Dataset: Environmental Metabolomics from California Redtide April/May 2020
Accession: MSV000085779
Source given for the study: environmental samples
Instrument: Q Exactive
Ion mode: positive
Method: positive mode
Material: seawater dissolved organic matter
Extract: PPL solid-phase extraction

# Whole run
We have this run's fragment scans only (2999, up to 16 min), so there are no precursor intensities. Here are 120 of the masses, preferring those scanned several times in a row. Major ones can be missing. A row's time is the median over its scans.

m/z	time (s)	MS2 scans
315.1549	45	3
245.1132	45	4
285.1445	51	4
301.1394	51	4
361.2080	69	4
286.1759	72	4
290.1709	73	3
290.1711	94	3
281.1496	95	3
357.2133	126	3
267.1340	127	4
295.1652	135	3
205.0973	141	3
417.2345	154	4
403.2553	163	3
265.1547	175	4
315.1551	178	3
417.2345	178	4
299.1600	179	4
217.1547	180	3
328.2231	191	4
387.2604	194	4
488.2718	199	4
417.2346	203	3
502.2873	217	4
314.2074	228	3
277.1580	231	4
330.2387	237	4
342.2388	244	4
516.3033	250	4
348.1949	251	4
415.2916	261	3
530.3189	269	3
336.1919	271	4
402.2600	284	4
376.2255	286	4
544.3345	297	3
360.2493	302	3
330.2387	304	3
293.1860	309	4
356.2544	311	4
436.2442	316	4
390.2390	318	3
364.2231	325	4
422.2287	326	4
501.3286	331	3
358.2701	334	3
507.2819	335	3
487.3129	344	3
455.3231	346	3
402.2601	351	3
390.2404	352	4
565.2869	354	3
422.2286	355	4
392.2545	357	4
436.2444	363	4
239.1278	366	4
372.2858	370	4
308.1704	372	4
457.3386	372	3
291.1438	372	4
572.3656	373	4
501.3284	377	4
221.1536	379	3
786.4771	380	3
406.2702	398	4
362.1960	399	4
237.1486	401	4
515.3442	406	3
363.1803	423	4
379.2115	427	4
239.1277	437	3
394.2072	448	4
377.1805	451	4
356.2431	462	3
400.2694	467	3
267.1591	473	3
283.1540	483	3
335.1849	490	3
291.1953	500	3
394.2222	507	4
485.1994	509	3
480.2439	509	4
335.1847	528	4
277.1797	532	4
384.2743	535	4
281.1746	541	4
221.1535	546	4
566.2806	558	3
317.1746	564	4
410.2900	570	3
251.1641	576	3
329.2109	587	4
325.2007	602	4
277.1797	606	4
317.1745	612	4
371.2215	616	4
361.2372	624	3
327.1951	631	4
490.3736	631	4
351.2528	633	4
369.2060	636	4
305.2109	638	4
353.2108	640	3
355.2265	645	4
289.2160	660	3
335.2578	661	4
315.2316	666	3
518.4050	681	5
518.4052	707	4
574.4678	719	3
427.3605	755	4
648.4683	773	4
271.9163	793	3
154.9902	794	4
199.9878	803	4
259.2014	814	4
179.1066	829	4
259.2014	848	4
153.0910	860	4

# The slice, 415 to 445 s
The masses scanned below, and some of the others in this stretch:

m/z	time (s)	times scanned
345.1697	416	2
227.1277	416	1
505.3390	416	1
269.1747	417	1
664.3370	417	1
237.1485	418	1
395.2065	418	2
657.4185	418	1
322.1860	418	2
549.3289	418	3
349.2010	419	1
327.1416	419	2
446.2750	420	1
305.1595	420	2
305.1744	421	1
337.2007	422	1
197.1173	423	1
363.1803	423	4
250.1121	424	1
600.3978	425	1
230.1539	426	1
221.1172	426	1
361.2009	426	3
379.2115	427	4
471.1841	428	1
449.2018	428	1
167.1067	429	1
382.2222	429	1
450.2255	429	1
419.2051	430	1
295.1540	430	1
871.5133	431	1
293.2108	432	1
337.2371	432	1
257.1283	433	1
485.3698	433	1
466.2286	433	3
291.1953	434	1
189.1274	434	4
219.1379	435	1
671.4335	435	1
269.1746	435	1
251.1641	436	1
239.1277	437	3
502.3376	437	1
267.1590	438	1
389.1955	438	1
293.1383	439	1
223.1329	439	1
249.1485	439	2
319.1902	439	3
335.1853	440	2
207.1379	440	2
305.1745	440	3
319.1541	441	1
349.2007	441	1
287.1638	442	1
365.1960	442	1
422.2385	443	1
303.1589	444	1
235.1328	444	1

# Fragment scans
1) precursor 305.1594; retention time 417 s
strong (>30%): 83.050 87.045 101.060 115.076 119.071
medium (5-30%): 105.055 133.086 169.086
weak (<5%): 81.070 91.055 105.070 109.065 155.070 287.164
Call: Ion C14H25O7+, likely [M+H]+ of C14H24O7; structure open.
Assigned peaks: 81.070 C6H9+; 83.050 C5H7O+; 87.045 C4H7O2+; 91.055 C7H7+; 101.060 C5H9O2+; 105.055 C4H9O3+; 105.070 C8H9+; 109.065 C7H9O+ (loss of C7H16O6); 115.076 C6H11O2+ (loss of C8H14O5); 119.071 C5H11O3+ (loss of C9H14O4); 133.086 C6H13O3+ (loss of C8H12O4); 155.070 C8H11O3+ (loss of C6H14O4); 169.086 C9H13O3+ (loss of C5H12O4)

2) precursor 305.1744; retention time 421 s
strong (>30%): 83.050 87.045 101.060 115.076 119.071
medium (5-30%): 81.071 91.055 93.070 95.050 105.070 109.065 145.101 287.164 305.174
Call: The ion is C18H25O4+. This scan alone may not settle the call.
Assigned peaks: 81.071 C6H9+; 83.050 C5H7O+; 87.045 C4H7O2+; 91.055 C7H7+; 93.070 C7H9+; 95.050 C6H7O+; 101.060 C5H9O2+; 105.070 C8H9+; 109.065 C7H9O+ (loss of C11H16O3); 115.076 C6H11O2+ (loss of C12H14O2); 119.071 C5H11O3+ (loss of C13H14O); 145.101 C11H13+ (loss of C7H12O4); 287.164 C18H23O3+ (loss of H2O); 305.174 precursor

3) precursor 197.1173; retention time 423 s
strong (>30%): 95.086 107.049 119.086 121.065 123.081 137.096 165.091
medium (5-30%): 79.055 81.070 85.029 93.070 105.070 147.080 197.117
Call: Level 3: related to the [M+H]+ ion of Methyl jasmonate, CCC=CCC1C(=O)CCC1CC(=O)OC, with -C2H4 (-28.0313 Da). Formula C11H16O3, [M+H]+. The formula is firmer than the structure.
Assigned peaks: 79.055 C6H7+ (loss of C5H10O3); 81.070 C6H9+ (loss of C5H8O3); 93.070 C7H9+ (loss of C4H8O3); 95.086 C7H11+ (loss of C4H6O3); 105.070 C8H9+ (loss of C3H8O3); 119.086 C9H11+ (loss of C2H6O3); 121.065 C8H9O+ (loss of C3H8O2); 123.081 C8H11O+ (loss of C3H6O2); 137.096 C9H13O+ (loss of C2H4O2); 147.080 C10H11O+; 165.091 C10H13O2+ (loss of CH4O); 197.117 precursor

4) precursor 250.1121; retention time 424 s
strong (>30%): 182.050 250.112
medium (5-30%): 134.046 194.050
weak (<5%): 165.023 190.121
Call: [M+H]+ of C11H15N5S; best candidate, uncertain: N-(3-methylbut-2-enyl)-2-methylsulfanyl-7H-purin-6-amine, CSc1nc(NCC=C(C)C)c2[nH]cnc2n1.
Assigned peaks: 134.046 C5H4N5+ (loss of C6H12S); 182.050 C6H8N5S+ (loss of C5H8); 194.050 C7H8N5S+ (loss of C4H8); 250.112 precursor
Candidates for C11H15N5S [M+H]+, with the chance of each: N-(3-methylbut-2-enyl)-2-methylsulfanyl-7H-purin-6-amine, CSc1nc(NCC=C(C)C)c2[nH]cnc2n1: 59%; other: 41%

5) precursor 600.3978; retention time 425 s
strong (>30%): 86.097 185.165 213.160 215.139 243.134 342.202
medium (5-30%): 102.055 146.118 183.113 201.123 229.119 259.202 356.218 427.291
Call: Ion C29H54N5O8+, likely [M+H]+ of C29H53N5O8; structure open.
Assigned peaks: 86.097 C5H12N+; 102.055 C4H8NO2+; 146.118 C7H16NO2+; 183.113 C9H15N2O2+; 185.165 C10H21N2O+; 201.123 C9H17N2O3+; 213.160 C11H21N2O2+; 215.139 C10H19N2O3+; 229.119 C10H17N2O4+; 243.134 C11H19N2O4+; 259.202 C13H27N2O3+; 342.202 C16H28N3O5+; 356.218 C17H30N3O5+; 427.291 C21H39N4O5+ (loss of C8H15NO3)

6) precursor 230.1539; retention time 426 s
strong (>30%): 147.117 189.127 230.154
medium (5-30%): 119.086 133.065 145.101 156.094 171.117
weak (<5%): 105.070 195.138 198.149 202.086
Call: The ion is C15H20NO+.
Assigned peaks: 105.070 C8H9+ (loss of C7H11NO); 119.086 C9H11+ (loss of C6H9NO); 133.065 C9H9O+ (loss of C6H11N); 145.101 C11H13+ (loss of C4H7NO); 147.117 C11H15+ (loss of C4H5NO); 171.117 C13H15+ (loss of C2H5NO); 189.127 C13H17O+ (loss of C2H3N); 230.154 precursor

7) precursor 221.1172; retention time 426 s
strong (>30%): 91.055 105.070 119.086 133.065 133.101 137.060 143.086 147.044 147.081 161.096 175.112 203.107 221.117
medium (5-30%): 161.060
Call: The ion is C13H17O3+.
Assigned peaks: 91.055 C7H7+ (loss of C6H10O3); 105.070 C8H9+ (loss of C5H8O3); 119.086 C9H11+ (loss of C4H6O3); 133.065 C9H9O+ (loss of C4H8O2); 133.101 C10H13+ (loss of C3H4O3); 137.060 C8H9O2+ (loss of C5H8O); 143.086 C11H11+ (loss of C2H6O3); 147.044 C9H7O2+ (loss of C4H10O); 147.081 C10H11O+ (loss of C3H6O2); 161.060 C10H9O2+ (loss of C3H8O); 161.096 C11H13O+ (loss of C2H4O2); 175.112 C12H15O+ (loss of CH2O2); 203.107 C13H15O2+ (loss of H2O); 221.117 precursor

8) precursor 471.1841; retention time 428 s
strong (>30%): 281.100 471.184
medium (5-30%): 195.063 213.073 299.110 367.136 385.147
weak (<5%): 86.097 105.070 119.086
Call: [M+Na]+ of C20H32O11, probably CC(O)CC(=O)OC(C)CC(=O)OC(C)CC(=O)OC(C)CC(=O)OC(C)CC(=O)O.
Assigned peaks: 195.063 C8H12NaO4+; 213.073 C8H14NaO5+; 281.100 C12H18NaO6+ (loss of C8H14O5); 299.110 C12H20NaO7+ (loss of C8H12O4); 367.136 C16H24NaO8+ (loss of C4H8O3); 385.147 C16H26NaO9+ (loss of C4H6O2); 471.184 precursor
Candidates for C20H32O11 [M+Na]+, with the chance of each: CC(O)CC(=O)OC(C)CC(=O)OC(C)CC(=O)OC(C)CC(=O)OC(C)CC(=O)O: 77%; other: 23%

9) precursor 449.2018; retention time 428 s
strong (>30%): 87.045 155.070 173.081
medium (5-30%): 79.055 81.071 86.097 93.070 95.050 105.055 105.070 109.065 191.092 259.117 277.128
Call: Comes out with scan 8, and the two masses fit one molecule, C20H32O11, as [M+Na]+ there and [M+H]+ here. So this ion is probably C20H33O11+.
Assigned peaks: 79.055 C6H7+; 81.071 C6H9+; 87.045 C4H7O2+; 93.070 C7H9+; 95.050 C6H7O+; 105.055 C4H9O3+; 105.070 C8H9+; 109.065 C7H9O+; 155.070 C8H11O3+; 173.081 C8H13O4+; 191.092 C8H15O5+; 259.117 C12H19O6+ (loss of C8H14O5); 277.128 C12H21O7+ (loss of C8H12O4)

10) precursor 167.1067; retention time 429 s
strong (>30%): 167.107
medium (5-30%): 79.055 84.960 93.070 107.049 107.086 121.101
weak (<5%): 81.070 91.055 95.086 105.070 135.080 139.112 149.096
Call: Ion C10H15O2+, likely [M+H]+ of C10H14O2; structure open.
Assigned peaks: 79.055 C6H7+ (loss of C4H8O2); 81.070 C6H9+ (loss of C4H6O2); 91.055 C7H7+ (loss of C3H8O2); 93.070 C7H9+ (loss of C3H6O2); 95.086 C7H11+ (loss of C3H4O2); 105.070 C8H9+ (loss of C2H6O2); 107.049 C7H7O+ (loss of C3H8O); 107.086 C8H11+ (loss of C2H4O2); 121.101 C9H13+ (loss of CH2O2); 135.080 C9H11O+ (loss of CH4O); 139.112 C9H15O+ (loss of CO); 149.096 C10H13O+ (loss of H2O); 167.107 precursor

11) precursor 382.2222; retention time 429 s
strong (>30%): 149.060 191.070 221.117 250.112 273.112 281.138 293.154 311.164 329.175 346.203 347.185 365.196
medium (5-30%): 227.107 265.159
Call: Ion C20H32NO6+, likely [M+NH4]+ of C20H28O6; structure open.
Assigned peaks: 149.060 C9H9O2+; 191.070 C11H11O3+ (loss of C9H21NO3); 221.117 C13H17O3+ (loss of C7H15NO3); 265.159 C19H21O+; 281.138 C15H21O5+ (loss of C5H11NO); 293.154 C20H21O2+; 311.164 C20H23O3+; 329.175 C20H25O4+ (loss of 2 H2O + NH3); 347.185 C20H27O5+ (loss of H2O + NH3); 365.196 C20H29O6+ (loss of NH3)

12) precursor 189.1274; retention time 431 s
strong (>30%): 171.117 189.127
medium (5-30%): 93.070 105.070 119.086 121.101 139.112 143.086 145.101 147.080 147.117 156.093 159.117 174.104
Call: The ion is C13H17O+. Possibly formed in the source.
Assigned peaks: 93.070 C7H9+ (loss of C6H8O); 105.070 C8H9+ (loss of C5H8O); 119.086 C9H11+ (loss of C4H6O); 121.101 C9H13+ (loss of C4H4O); 139.112 C9H15O+ (loss of C4H2); 143.086 C11H11+ (loss of C2H6O); 145.101 C11H13+ (loss of C2H4O); 147.080 C10H11O+ (loss of C3H6); 147.117 C11H15+ (loss of C2H2O); 156.093 C12H12+•; 159.117 C12H15+ (loss of CH2O); 171.117 C13H15+ (loss of H2O); 174.104 C12H14O+•; 189.127 precursor

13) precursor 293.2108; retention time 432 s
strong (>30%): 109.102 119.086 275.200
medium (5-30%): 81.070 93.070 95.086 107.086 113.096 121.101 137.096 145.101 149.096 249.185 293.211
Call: C18H29O3+ fits the precursor's mass; [M+H]+ of C18H28O3. Structure not assigned.
Assigned peaks: 81.070 C6H9+; 93.070 C7H9+; 95.086 C7H11+ (loss of C11H18O3); 107.086 C8H11+ (loss of C10H18O3); 109.102 C8H13+ (loss of C10H16O3); 113.096 C7H13O+ (loss of C11H16O2); 119.086 C9H11+ (loss of C9H18O3); 121.101 C9H13+ (loss of C9H16O3); 137.096 C9H13O+ (loss of C9H16O2); 145.101 C11H13+ (loss of C7H16O3); 149.096 C10H13O+ (loss of C8H16O2); 249.185 C16H25O2+ (loss of C2H4O); 275.200 C18H27O2+ (loss of H2O); 293.211 precursor

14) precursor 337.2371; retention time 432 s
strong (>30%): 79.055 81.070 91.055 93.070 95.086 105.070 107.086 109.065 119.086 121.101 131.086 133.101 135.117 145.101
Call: The ion is C20H33O4+.
Assigned peaks: 79.055 C6H7+; 81.070 C6H9+; 91.055 C7H7+; 93.070 C7H9+; 95.086 C7H11+; 105.070 C8H9+; 107.086 C8H11+; 109.065 C7H9O+; 119.086 C9H11+; 121.101 C9H13+; 131.086 C10H11+; 133.101 C10H13+; 135.117 C10H15+; 145.101 C11H13+ (loss of C9H20O4)

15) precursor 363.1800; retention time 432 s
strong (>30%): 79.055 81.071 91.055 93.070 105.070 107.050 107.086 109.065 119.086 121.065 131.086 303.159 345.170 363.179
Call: Ion C20H27O6+, likely [M+H]+ of C20H26O6; structure open.
Assigned peaks: 79.055 C6H7+; 81.071 C6H9+; 91.055 C7H7+; 93.070 C7H9+; 105.070 C8H9+; 107.050 C7H7O+; 107.086 C8H11+; 109.065 C7H9O+; 119.086 C9H11+; 121.065 C8H9O+; 131.086 C10H11+; 303.159 C18H23O4+ (loss of C2H4O2); 345.170 C20H25O5+ (loss of H2O); 363.179 precursor

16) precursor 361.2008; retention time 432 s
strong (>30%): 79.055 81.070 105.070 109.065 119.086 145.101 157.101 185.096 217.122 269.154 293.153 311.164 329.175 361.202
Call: The ion is C21H29O5+.
Assigned peaks: 79.055 C6H7+; 81.070 C6H9+; 105.070 C8H9+; 109.065 C7H9O+; 119.086 C9H11+; 145.101 C11H13+; 157.101 C12H13+; 185.096 C13H13O+ (loss of C8H16O4); 217.122 C14H17O2+ (loss of C7H12O3); 269.154 C18H21O2+ (loss of C3H8O3); 293.153 C20H21O2+; 311.164 C20H23O3+; 329.175 C20H25O4+ (loss of CH4O); 361.202 precursor

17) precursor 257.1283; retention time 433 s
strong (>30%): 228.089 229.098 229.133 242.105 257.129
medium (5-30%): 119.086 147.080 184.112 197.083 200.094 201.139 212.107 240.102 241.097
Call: The ion is C15H17N2O2+.
Assigned peaks: 119.086 C9H11+ (loss of C6H6N2O2); 147.080 C10H11O+ (loss of C5H6N2O); 184.112 C13H14N+ (loss of C2H3NO2); 200.094 C12H12N2O+•; 201.139 C13H17N2+ (loss of C2O2); 212.107 C14H14NO+ (loss of CH3NO); 228.089 C13H12N2O2+•; 229.098 C13H13N2O2+ (loss of C2H4); 229.133 C14H17N2O+ (loss of CO); 240.102 C15H14NO2+ (loss of NH3); 241.097 C14H13N2O2+ (loss of CH4); 242.105 C14H14N2O2+•; 257.129 precursor

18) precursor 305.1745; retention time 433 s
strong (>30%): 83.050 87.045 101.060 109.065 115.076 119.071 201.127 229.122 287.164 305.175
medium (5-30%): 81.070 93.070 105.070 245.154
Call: The ion is C18H25O4+.
Assigned peaks: 81.070 C6H9+; 83.050 C5H7O+; 87.045 C4H7O2+; 93.070 C7H9+; 101.060 C5H9O2+; 105.070 C8H9+; 109.065 C7H9O+ (loss of C11H16O3); 115.076 C6H11O2+ (loss of C12H14O2); 119.071 C5H11O3+ (loss of C13H14O); 201.127 C14H17O+ (loss of C4H8O3); 229.122 C15H17O2+ (loss of C3H8O2); 245.154 C16H21O2+ (loss of C2H4O2); 287.164 C18H23O3+ (loss of H2O); 305.175 precursor

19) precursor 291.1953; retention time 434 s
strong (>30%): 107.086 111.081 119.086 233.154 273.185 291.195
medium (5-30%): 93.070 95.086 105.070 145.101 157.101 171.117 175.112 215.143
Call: Ion C18H27O3+, likely [M+H]+ of C18H26O3; structure open.
Assigned peaks: 93.070 C7H9+ (loss of C11H18O3); 95.086 C7H11+ (loss of C11H16O3); 105.070 C8H9+ (loss of C10H18O3); 107.086 C8H11+ (loss of C10H16O3); 111.081 C7H11O+ (loss of C11H16O2); 119.086 C9H11+ (loss of C9H16O3); 145.101 C11H13+ (loss of C7H14O3); 157.101 C12H13+ (loss of C6H14O3); 171.117 C13H15+ (loss of C5H12O3); 175.112 C12H15O+ (loss of C6H12O2); 215.143 C15H19O+ (loss of C3H8O2); 233.154 C15H21O2+ (loss of C3H6O); 273.185 C18H25O2+ (loss of H2O); 291.195 precursor

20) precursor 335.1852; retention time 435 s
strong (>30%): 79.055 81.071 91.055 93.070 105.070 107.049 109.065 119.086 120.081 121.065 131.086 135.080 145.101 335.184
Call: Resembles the [M+H]+ spectrum of 4-Androsten-11beta-ol-3,17-dione (CC12CC(O)C3C(CCC4=CC(=O)CCC43C)C1CCC2=O, m/z 303.1955); the precursor differs by +O2. Ion C19H27O5+, neutral C19H26O5. The formula is firmer than the structure.
Assigned peaks: 79.055 C6H7+; 81.071 C6H9+; 91.055 C7H7+; 93.070 C7H9+; 105.070 C8H9+; 107.049 C7H7O+; 109.065 C7H9O+; 119.086 C9H11+; 121.065 C8H9O+; 131.086 C10H11+; 135.080 C9H11O+; 145.101 C11H13+ (loss of C8H14O5); 335.184 precursor

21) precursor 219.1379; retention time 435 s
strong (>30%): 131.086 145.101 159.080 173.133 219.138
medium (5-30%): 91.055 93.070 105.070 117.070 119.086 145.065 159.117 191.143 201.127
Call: The ion is C14H19O2+.
Assigned peaks: 91.055 C7H7+ (loss of C7H12O2); 93.070 C7H9+ (loss of C7H10O2); 105.070 C8H9+ (loss of C6H10O2); 117.070 C9H9+ (loss of C5H10O2); 119.086 C9H11+ (loss of C5H8O2); 131.086 C10H11+ (loss of C4H8O2); 145.065 C10H9O+ (loss of C4H10O); 145.101 C11H13+ (loss of C3H6O2); 159.080 C11H11O+ (loss of C3H8O); 159.117 C12H15+ (loss of C2H4O2); 173.133 C13H17+ (loss of CH2O2); 191.143 C13H19O+ (loss of CO); 201.127 C14H17O+ (loss of H2O); 219.138 precursor

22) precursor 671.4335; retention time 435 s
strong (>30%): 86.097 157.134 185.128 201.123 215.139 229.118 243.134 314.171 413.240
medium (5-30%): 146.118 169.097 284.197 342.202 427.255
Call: Ion C32H59N6O9+, likely [M+H]+ of C32H58N6O9; structure open.
Assigned peaks: 86.097 C5H12N+; 146.118 C7H16NO2+; 157.134 C8H17N2O+; 169.097 C8H13N2O2+; 185.128 C9H17N2O2+; 201.123 C9H17N2O3+; 215.139 C10H19N2O3+; 229.118 C10H17N2O4+; 243.134 C11H19N2O4+; 284.197 C14H26N3O3+; 314.171 C14H24N3O5+; 342.202 C16H28N3O5+; 413.240 C19H33N4O6+; 427.255 C20H35N4O6+

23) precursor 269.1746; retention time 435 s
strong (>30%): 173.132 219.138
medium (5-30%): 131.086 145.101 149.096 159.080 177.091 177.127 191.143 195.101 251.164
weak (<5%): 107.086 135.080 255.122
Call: Ion C15H25O4+, likely [M+H]+ of C15H24O4; structure open.
Assigned peaks: 107.086 C8H11+ (loss of C7H14O4); 131.086 C10H11+; 135.080 C9H11O+ (loss of C6H14O3); 145.101 C11H13+; 149.096 C10H13O+ (loss of C5H12O3); 173.132 C13H17+; 177.127 C12H17O+ (loss of C3H8O3); 191.143 C13H19O+ (loss of C2H6O3); 195.101 C11H15O3+ (loss of C4H10O); 219.138 C14H19O2+; 251.164 C15H23O3+ (loss of H2O)

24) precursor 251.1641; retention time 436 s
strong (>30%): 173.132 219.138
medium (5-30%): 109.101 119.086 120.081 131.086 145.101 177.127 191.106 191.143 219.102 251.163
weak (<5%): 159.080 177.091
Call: Elutes with scan 23, and the two masses fit one molecule, C15H24O4, as [M+H]+ there and [M+H-H2O]+ here. So this ion is probably C15H23O3+.
Assigned peaks: 109.101 C8H13+ (loss of C7H10O3); 119.086 C9H11+ (loss of C6H12O3); 131.086 C10H11+ (loss of C5H12O3); 145.101 C11H13+ (loss of C4H10O3); 173.132 C13H17+ (loss of C2H6O3); 177.091 C11H13O2+ (loss of C4H10O); 177.127 C12H17O+ (loss of C3H6O2); 191.106 C12H15O2+ (loss of C3H8O); 191.143 C13H19O+ (loss of C2H4O2); 219.138 C14H19O2+ (loss of CH4O); 251.163 precursor

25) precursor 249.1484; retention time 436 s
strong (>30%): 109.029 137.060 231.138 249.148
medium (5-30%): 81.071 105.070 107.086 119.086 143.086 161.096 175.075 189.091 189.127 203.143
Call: The ion is C15H21O3+.
Assigned peaks: 81.071 C6H9+ (loss of C9H12O3); 105.070 C8H9+ (loss of C7H12O3); 107.086 C8H11+ (loss of C7H10O3); 109.029 C6H5O2+ (loss of C9H16O); 119.086 C9H11+ (loss of C6H10O3); 137.060 C8H9O2+ (loss of C7H12O); 143.086 C11H11+ (loss of C4H10O3); 161.096 C11H13O+ (loss of C4H8O2); 175.075 C11H11O2+ (loss of C4H10O); 189.091 C12H13O2+ (loss of C3H8O); 189.127 C13H17O+ (loss of C2H4O2); 203.143 C14H19O+ (loss of CH2O2); 231.138 C15H19O2+ (loss of H2O); 249.148 precursor

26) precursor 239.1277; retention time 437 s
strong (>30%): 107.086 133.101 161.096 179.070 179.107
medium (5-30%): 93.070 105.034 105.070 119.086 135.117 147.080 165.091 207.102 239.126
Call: Ion C13H19O4+, likely [M+H]+ of C13H18O4; structure open.
Assigned peaks: 93.070 C7H9+ (loss of C6H10O4); 105.034 C7H5O+ (loss of C6H14O3); 105.070 C8H9+ (loss of C5H10O4); 107.086 C8H11+ (loss of C5H8O4); 119.086 C9H11+ (loss of C4H8O4); 133.101 C10H13+ (loss of C3H6O4); 135.117 C10H15+ (loss of C3H4O4); 147.080 C10H11O+ (loss of C3H8O3); 161.096 C11H13O+ (loss of C2H6O3); 165.091 C10H13O2+ (loss of C3H6O2); 179.070 C10H11O3+ (loss of C3H8O); 179.107 C11H15O2+ (loss of C2H4O2); 207.102 C12H15O3+ (loss of CH4O); 239.126 precursor

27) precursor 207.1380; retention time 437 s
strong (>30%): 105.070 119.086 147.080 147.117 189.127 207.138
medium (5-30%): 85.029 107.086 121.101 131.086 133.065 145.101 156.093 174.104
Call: Ion C13H19O2+, likely [M+H]+ of C13H18O2; structure open.
Assigned peaks: 85.029 C4H5O2+ (loss of C9H14); 105.070 C8H9+ (loss of C5H10O2); 107.086 C8H11+ (loss of C5H8O2); 119.086 C9H11+ (loss of C4H8O2); 121.101 C9H13+ (loss of C4H6O2); 131.086 C10H11+ (loss of C3H8O2); 133.065 C9H9O+ (loss of C4H10O); 145.101 C11H13+ (loss of C2H6O2); 147.080 C10H11O+ (loss of C3H8O); 147.117 C11H15+ (loss of C2H4O2); 156.093 C12H12+•; 174.104 C12H14O+•; 189.127 C13H17O+ (loss of H2O); 207.138 precursor

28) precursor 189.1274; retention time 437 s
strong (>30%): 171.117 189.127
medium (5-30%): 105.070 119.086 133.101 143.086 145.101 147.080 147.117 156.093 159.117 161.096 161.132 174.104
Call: The ion is C13H17O+.
Assigned peaks: 105.070 C8H9+ (loss of C5H8O); 119.086 C9H11+ (loss of C4H6O); 133.101 C10H13+ (loss of C3H4O); 143.086 C11H11+ (loss of C2H6O); 145.101 C11H13+ (loss of C2H4O); 147.080 C10H11O+ (loss of C3H6); 147.117 C11H15+ (loss of C2H2O); 156.093 C12H12+•; 159.117 C12H15+ (loss of CH2O); 161.096 C11H13O+ (loss of C2H4); 161.132 C12H17+ (loss of CO); 171.117 C13H15+ (loss of H2O); 174.104 C12H14O+•; 189.127 precursor

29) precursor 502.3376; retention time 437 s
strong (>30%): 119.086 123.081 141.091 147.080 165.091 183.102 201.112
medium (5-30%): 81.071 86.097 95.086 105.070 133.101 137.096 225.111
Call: The ion is C26H48NO8+.
Assigned peaks: 81.071 C6H9+; 95.086 C7H11+; 105.070 C8H9+; 119.086 C9H11+; 123.081 C8H11O+; 133.101 C10H13+; 137.096 C9H13O+; 141.091 C8H13O2+; 147.080 C10H11O+; 165.091 C10H13O2+; 183.102 C10H15O3+; 201.112 C10H17O4+; 225.111 C12H17O4+

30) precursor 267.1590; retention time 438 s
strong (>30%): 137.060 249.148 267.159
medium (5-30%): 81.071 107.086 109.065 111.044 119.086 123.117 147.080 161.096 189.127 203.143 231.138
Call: The ion is C15H23O4+.
Assigned peaks: 81.071 C6H9+ (loss of C9H14O4); 107.086 C8H11+ (loss of C7H12O4); 109.065 C7H9O+ (loss of C8H14O3); 111.044 C6H7O2+ (loss of C9H16O2); 119.086 C9H11+ (loss of C6H12O4); 123.117 C9H15+ (loss of C6H8O4); 137.060 C8H9O2+ (loss of C7H14O2); 147.080 C10H11O+ (loss of C5H12O3); 161.096 C11H13O+ (loss of C4H10O3); 189.127 C13H17O+ (loss of C2H6O3); 203.143 C14H19O+ (loss of CH2O2 + H2O); 231.138 C15H19O2+ (loss of 2 H2O); 249.148 C15H21O3+ (loss of H2O); 267.159 precursor

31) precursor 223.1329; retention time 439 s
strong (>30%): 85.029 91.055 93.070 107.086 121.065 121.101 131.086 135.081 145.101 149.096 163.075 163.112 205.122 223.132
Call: The ion is C13H19O3+.
Assigned peaks: 85.029 C4H5O2+ (loss of C9H14O); 91.055 C7H7+ (loss of C6H12O3); 93.070 C7H9+ (loss of C6H10O3); 107.086 C8H11+ (loss of C5H8O3); 121.065 C8H9O+ (loss of C5H10O2); 121.101 C9H13+ (loss of C4H6O3); 131.086 C10H11+ (loss of C3H8O3); 135.081 C9H11O+ (loss of C4H8O2); 145.101 C11H13+ (loss of C2H6O3); 149.096 C10H13O+ (loss of C3H6O2); 163.075 C10H11O2+ (loss of C3H8O); 163.112 C11H15O+ (loss of C2H4O2); 205.122 C13H17O2+ (loss of H2O); 223.132 precursor

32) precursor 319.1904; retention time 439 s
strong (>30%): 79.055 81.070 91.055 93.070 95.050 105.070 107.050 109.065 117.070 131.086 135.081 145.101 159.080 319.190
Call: The ion is C19H27O4+.
Assigned peaks: 79.055 C6H7+; 81.070 C6H9+; 91.055 C7H7+; 93.070 C7H9+; 95.050 C6H7O+; 105.070 C8H9+; 107.050 C7H7O+; 109.065 C7H9O+; 117.070 C9H9+; 131.086 C10H11+ (loss of C9H16O4); 135.081 C9H11O+ (loss of C10H16O3); 145.101 C11H13+ (loss of C8H14O4); 159.080 C11H11O+ (loss of C8H16O3); 319.190 precursor

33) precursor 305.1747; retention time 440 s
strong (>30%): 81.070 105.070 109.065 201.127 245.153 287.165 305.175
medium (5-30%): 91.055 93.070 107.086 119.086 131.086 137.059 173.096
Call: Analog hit: Dihydroartemisinin | CC1CCC2C(C)C(O)OC3OC4(C)CCC1C32OO4 | [M+H-2H2O]+ | delta +56.0262 | +C3H4O. Ion formula C18H25O4+. The link is tentative.
Assigned peaks: 81.070 C6H9+; 91.055 C7H7+; 93.070 C7H9+; 105.070 C8H9+; 107.086 C8H11+ (loss of C10H14O4); 109.065 C7H9O+ (loss of C11H16O3); 119.086 C9H11+ (loss of C9H14O4); 131.086 C10H11+ (loss of C8H14O4); 173.096 C12H13O+ (loss of C6H12O3); 201.127 C14H17O+ (loss of C4H8O3); 245.153 C16H21O2+ (loss of C2H4O2); 287.165 C18H23O3+ (loss of H2O); 305.175 precursor

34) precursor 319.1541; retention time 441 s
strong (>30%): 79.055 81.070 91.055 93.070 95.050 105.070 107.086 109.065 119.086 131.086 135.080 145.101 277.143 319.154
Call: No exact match. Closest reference: NX2 toxin, CC(=O)OC1CC2(C)C3(CO3)C1OC1C=C(C)CC(O)C12CO ([M+H-H2O]+ 307.1540), shifted by +12.0000 (+C). Ion formula C18H23O5+. The link is tentative.
Assigned peaks: 79.055 C6H7+; 81.070 C6H9+; 91.055 C7H7+; 93.070 C7H9+; 95.050 C6H7O+; 105.070 C8H9+; 109.065 C7H9O+; 119.086 C9H11+; 131.086 C10H11+ (loss of C8H12O5); 135.080 C9H11O+ (loss of C9H12O4); 145.101 C11H13+ (loss of C7H10O5); 277.143 C16H21O4+ (loss of C2H2O); 319.154 precursor

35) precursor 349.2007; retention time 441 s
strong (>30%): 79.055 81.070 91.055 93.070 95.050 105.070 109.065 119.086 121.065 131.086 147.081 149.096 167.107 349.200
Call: Ion C20H29O5+, likely [M+H]+ of C20H28O5; structure open.
Assigned peaks: 79.055 C6H7+; 81.070 C6H9+; 91.055 C7H7+; 93.070 C7H9+; 95.050 C6H7O+; 105.070 C8H9+; 109.065 C7H9O+; 119.086 C9H11+; 121.065 C8H9O+; 131.086 C10H11+; 147.081 C10H11O+; 149.096 C10H13O+; 167.107 C10H15O2+ (loss of C10H14O3); 349.200 precursor

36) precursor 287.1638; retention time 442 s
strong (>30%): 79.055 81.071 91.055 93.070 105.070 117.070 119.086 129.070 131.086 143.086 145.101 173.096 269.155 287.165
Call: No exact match. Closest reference: 4-Androsten-11beta-ol-3,17-dione, CC12CC(O)C3C(CC=C4CC(=O)CCC43C)C1CCC2=O ([M+H]+ 303.1955), shifted by -16.0313 (-CH4). That gives C18H22O3 ([M+H]+). Treat the relationship as a lead only.
Assigned peaks: 79.055 C6H7+; 81.071 C6H9+; 91.055 C7H7+ (loss of C11H16O3); 93.070 C7H9+ (loss of C11H14O3); 105.070 C8H9+ (loss of C10H14O3); 117.070 C9H9+ (loss of C9H14O3); 119.086 C9H11+ (loss of C9H12O3); 129.070 C10H9+ (loss of C8H14O3); 131.086 C10H11+ (loss of C8H12O3); 143.086 C11H11+ (loss of C7H12O3); 145.101 C11H13+ (loss of C7H10O3); 173.096 C12H13O+ (loss of C6H10O2); 287.165 precursor

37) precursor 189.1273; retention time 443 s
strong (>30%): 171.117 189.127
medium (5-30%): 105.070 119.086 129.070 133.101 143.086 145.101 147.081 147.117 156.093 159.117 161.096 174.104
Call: The ion is C13H17O+.
Assigned peaks: 105.070 C8H9+ (loss of C5H8O); 119.086 C9H11+ (loss of C4H6O); 129.070 C10H9+ (loss of C3H8O); 133.101 C10H13+ (loss of C3H4O); 143.086 C11H11+ (loss of C2H6O); 145.101 C11H13+ (loss of C2H4O); 147.081 C10H11O+ (loss of C3H6); 147.117 C11H15+ (loss of C2H2O); 156.093 C12H12+•; 159.117 C12H15+ (loss of CH2O); 161.096 C11H13O+ (loss of C2H4); 171.117 C13H15+ (loss of H2O); 174.104 C12H14O+•; 189.127 precursor

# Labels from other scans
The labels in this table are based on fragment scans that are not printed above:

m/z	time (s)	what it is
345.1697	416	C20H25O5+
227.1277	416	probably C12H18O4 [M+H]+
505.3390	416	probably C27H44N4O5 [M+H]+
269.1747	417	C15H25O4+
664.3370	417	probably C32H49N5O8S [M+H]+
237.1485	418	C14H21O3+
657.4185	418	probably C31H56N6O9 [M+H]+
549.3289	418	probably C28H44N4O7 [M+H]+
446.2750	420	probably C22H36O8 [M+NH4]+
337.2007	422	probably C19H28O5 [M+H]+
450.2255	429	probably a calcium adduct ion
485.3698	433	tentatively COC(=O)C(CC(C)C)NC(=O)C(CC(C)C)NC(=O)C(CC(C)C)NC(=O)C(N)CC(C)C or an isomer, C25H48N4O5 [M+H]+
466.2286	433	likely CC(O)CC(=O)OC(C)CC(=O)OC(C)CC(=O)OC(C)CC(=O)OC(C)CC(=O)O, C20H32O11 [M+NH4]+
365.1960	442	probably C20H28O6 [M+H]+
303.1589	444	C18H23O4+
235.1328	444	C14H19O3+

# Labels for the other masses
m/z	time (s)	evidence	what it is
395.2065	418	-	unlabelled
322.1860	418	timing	probably [M+NH4]+ of the molecule that gives 305.1595 (C14H24O7)
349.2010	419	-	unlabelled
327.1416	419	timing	probably [M+Na]+ of the molecule that gives 305.1595 (C14H24O7)
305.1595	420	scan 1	probably C14H24O7 [M+H]+
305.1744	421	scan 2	probably C18H25O4+
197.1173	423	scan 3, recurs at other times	probably C11H16O3 [M+H]+ (perhaps background, or a peak's tail)
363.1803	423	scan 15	probably C20H26O6 [M+H]+
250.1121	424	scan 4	tentatively N-(3-methylbut-2-enyl)-2-methylsulfanyl-7H-purin-6-amine, C11H15N5S [M+H]+
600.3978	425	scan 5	probably C29H53N5O8 [M+H]+
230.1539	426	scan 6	C15H20NO+
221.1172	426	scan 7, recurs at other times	C13H17O3+ (perhaps background, or a peak's tail)
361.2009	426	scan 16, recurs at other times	C21H29O5+ (perhaps background, or a peak's tail)
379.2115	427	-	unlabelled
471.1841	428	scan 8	likely CC(O)CC(=O)OC(C)CC(=O)OC(C)CC(=O)OC(C)CC(=O)OC(C)CC(=O)O, C20H32O11 [M+Na]+
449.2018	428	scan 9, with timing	probably [M+H]+ of the molecule that gives 471.1841 (C20H32O11)
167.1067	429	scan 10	probably C10H14O2 [M+H]+
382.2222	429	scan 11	probably C20H28O6 [M+NH4]+
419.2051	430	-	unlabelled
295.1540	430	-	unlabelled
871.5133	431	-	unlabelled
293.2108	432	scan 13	probably C18H28O3 [M+H]+
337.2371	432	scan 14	C20H33O4+
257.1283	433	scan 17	C15H17N2O2+
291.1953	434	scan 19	probably C18H26O3 [M+H]+
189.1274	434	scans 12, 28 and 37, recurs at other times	C13H17O+ (perhaps background, or a peak's tail)
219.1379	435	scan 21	C14H19O2+
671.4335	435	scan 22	probably C32H58N6O9 [M+H]+
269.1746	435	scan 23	probably C15H24O4 [M+H]+
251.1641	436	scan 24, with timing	probably [M+H-H2O]+ of the molecule that gives 269.1746 (C15H24O4)
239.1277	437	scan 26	probably C13H18O4 [M+H]+
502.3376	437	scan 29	C26H48NO8+
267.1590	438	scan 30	C15H23O4+
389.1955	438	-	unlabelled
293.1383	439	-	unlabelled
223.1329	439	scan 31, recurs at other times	C13H19O3+ (perhaps background, or a peak's tail)
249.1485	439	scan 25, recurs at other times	C15H21O3+ (perhaps background, or a peak's tail)
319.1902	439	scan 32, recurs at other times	C19H27O4+ (perhaps background, or a peak's tail)
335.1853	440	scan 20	probably C19H26O5 [M+H]+
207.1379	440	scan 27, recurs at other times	probably C13H18O2 [M+H]+ (perhaps background, or a peak's tail)
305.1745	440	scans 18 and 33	C18H25O4+
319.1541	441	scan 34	C18H23O5+
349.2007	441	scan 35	probably C20H28O5 [M+H]+
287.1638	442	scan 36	probably C18H22O3 [M+H]+
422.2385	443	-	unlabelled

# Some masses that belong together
- At 420 s, 3 masses probably come from one molecule, C14H24O7: 305.1595 [M+H]+, 327.1416 [M+Na]+ and 322.1860 [M+NH4]+.
- At 428 s, 2 masses probably come from one molecule, likely CC(O)CC(=O)OC(C)CC(=O)OC(C)CC(=O)OC(C)CC(=O)OC(C)CC(=O)O (C20H32O11): 471.1841 [M+Na]+ and 449.2018 [M+H]+.
- At 435 s, 2 masses probably come from one molecule, C15H24O4: 269.1746 [M+H]+ and 251.1641 [M+H-H2O]+.